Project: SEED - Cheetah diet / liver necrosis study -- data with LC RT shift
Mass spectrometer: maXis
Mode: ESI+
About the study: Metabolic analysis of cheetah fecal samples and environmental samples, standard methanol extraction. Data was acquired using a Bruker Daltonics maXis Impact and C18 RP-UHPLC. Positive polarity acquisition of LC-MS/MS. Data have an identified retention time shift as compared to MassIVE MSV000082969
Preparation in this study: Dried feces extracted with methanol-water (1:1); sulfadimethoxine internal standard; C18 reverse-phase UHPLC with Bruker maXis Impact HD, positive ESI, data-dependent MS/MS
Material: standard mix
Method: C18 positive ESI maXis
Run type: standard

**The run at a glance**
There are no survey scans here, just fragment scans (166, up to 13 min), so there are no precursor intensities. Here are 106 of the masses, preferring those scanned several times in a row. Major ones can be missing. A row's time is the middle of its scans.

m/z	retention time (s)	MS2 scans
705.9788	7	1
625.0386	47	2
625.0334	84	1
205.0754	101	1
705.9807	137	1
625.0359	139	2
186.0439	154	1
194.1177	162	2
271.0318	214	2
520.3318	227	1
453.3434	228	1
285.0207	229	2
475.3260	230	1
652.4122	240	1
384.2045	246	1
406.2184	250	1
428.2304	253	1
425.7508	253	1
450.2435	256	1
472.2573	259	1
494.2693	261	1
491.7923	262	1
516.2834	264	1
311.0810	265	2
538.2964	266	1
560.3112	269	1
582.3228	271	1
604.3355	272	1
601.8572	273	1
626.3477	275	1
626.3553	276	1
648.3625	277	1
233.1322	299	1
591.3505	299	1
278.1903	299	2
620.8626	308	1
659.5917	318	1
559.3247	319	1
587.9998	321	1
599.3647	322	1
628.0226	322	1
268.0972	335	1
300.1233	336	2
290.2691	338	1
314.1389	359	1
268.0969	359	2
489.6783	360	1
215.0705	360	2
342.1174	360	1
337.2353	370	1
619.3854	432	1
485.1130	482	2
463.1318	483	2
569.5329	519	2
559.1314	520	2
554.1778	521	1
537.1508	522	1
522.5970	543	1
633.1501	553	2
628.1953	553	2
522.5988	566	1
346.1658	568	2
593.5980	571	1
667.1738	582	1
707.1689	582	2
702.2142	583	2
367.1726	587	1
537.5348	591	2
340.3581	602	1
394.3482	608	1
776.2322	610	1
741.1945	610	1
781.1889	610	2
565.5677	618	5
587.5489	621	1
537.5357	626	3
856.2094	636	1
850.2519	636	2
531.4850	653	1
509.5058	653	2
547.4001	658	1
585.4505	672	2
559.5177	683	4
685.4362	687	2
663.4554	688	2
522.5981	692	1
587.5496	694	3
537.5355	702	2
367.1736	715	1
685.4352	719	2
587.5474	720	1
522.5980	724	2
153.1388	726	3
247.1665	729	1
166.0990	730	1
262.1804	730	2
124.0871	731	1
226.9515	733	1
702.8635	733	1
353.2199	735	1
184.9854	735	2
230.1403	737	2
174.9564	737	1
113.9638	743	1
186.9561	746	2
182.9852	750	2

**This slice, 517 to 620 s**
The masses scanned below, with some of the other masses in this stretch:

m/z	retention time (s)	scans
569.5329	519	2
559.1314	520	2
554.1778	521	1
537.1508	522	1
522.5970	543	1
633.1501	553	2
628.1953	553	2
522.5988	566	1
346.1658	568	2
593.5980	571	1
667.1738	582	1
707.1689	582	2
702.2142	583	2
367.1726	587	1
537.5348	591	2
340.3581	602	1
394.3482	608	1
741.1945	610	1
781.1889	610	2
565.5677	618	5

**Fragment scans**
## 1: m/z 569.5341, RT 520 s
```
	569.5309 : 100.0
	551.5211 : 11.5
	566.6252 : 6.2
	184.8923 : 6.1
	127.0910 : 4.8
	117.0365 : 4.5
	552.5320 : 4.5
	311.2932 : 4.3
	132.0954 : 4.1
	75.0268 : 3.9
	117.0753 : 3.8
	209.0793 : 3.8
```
Likely inorganic or metal-containing ion.

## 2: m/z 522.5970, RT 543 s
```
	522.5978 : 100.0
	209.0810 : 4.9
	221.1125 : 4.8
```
Ion formula C36H76N+; adduct and structure open. This scan alone may not settle the call.

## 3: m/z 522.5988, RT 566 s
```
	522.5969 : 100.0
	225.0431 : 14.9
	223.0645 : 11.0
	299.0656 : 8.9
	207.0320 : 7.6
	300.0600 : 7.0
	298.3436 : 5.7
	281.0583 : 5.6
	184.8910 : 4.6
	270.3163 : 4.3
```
Ion formula probably C36H76N+. This scan alone may not settle the call.

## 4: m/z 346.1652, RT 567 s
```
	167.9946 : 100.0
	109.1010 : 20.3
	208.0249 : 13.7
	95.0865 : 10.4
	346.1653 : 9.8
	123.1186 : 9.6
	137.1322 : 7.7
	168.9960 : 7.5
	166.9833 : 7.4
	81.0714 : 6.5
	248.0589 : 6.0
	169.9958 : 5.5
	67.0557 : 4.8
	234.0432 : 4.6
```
Ion formula probably C19H24NO5+. The call may need more than this one scan. Some main peaks are unassigned, so the spectrum may be mixed.

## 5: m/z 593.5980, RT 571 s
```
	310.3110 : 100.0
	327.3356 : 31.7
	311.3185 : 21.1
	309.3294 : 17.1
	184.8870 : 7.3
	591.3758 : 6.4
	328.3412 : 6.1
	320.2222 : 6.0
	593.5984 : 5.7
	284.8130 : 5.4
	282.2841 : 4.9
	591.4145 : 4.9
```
Ion formula probably C38H77N2O2+. The call may need more than this one scan.
Candidates for C38H76N2O2 [M+H]+, with the chance of each:
CCCCCCCCCCCCCCCCCC(=O)NCCNC(=O)CCCCCCCCCCCCCCCCC 52%
N-(2-aminoethyl)-N-octadecanoyloctadecanamide, CCCCCCCCCCCCCCCCCC(=O)N(CCN)C(=O)CCCCCCCCCCCCCCCCC 3%
something else 45%
Fragment ions:
310.3110 C20H40NO+
327.3356 C20H43N2O+
593.5984 precursor

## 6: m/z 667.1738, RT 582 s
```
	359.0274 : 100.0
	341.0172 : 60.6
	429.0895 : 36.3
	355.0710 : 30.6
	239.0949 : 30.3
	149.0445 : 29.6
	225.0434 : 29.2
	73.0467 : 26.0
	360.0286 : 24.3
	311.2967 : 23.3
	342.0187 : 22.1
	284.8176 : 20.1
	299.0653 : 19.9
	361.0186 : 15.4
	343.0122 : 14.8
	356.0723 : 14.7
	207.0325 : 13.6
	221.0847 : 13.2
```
Likely siloxane background ion.

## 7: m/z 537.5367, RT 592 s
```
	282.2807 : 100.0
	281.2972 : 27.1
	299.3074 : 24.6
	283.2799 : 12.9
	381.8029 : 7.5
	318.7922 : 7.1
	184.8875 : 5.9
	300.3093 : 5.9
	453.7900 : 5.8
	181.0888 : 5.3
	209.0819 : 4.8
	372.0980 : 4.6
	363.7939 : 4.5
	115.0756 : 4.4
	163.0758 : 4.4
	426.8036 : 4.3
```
Ion formula C34H69N2O2+; adduct and structure open.

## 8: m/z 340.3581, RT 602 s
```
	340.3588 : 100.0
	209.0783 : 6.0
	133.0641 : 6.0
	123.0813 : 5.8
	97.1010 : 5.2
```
Ion formula probably C22H46NO+. This scan alone may not settle the call.

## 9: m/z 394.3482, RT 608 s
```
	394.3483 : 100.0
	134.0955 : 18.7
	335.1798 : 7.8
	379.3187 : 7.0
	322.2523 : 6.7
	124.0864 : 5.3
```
Likely DODPA, CC(C)(C)CC(C)(C)c1ccc(Nc2ccc(C(C)(C)CC(C)(C)C)cc2)cc1 (C28H43N, [M+H]+). This scan alone may not settle the call.
Candidates for C28H43N [M+H]+, with the chance of each:
DODPA, CC(C)(C)CC(C)(C)c1ccc(Nc2ccc(C(C)(C)CC(C)(C)C)cc2)cc1 75%
something else 25%
Fragment ions:
134.0955 C9H12N+
322.2523 C23H32N+ (piece *C(C)(C)c1ccc(Nc2ccc(C(C)(C)CC(C)(C)C)cc2)cc1)
394.3483 precursor

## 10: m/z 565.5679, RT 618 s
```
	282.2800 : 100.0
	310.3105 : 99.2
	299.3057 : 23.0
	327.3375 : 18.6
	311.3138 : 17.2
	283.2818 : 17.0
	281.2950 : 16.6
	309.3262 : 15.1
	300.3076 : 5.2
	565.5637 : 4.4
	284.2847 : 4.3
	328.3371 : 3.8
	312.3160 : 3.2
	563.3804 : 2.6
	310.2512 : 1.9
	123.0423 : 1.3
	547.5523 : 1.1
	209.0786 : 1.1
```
Likely N-[2-(hexadecanoylamino)ethyl]octadecanamide, CCCCCCCCCCCCCCCCCC(=O)NCCNC(=O)CCCCCCCCCCCCCCC or a close isomer (C36H72N2O2, [M+H]+). Class: Fatty Acyls.
Fragment ions:
281.2950 C18H37N2+
282.2800 C18H36NO+
299.3057 C18H39N2O+
309.3262 C20H41N2+
310.3105 C20H40NO+
327.3375 C20H43N2O+
565.5637 precursor

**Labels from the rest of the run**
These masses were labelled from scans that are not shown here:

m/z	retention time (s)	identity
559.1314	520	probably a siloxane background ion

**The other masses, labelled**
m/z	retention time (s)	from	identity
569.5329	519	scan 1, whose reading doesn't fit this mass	unlabelled
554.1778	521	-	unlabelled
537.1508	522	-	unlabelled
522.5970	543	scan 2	probably C36H76N+
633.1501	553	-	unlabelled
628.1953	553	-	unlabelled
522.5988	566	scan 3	tentatively C36H76N+
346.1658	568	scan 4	tentatively C19H24NO5+ (the spectrum may be mixed)
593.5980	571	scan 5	tentatively C38H77N2O2+
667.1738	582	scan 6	probably a siloxane background ion
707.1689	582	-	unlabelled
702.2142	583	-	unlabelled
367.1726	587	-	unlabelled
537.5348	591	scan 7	probably C34H69N2O2+
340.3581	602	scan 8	tentatively C22H46NO+
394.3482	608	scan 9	likely DODPA, C28H43N [M+H]+, usually a lab contaminant
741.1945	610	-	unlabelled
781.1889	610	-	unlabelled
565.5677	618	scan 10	likely N-[2-(hexadecanoylamino)ethyl]octadecanamide or an isomer, C36H72N2O2 [M+H]+, usually a lab contaminant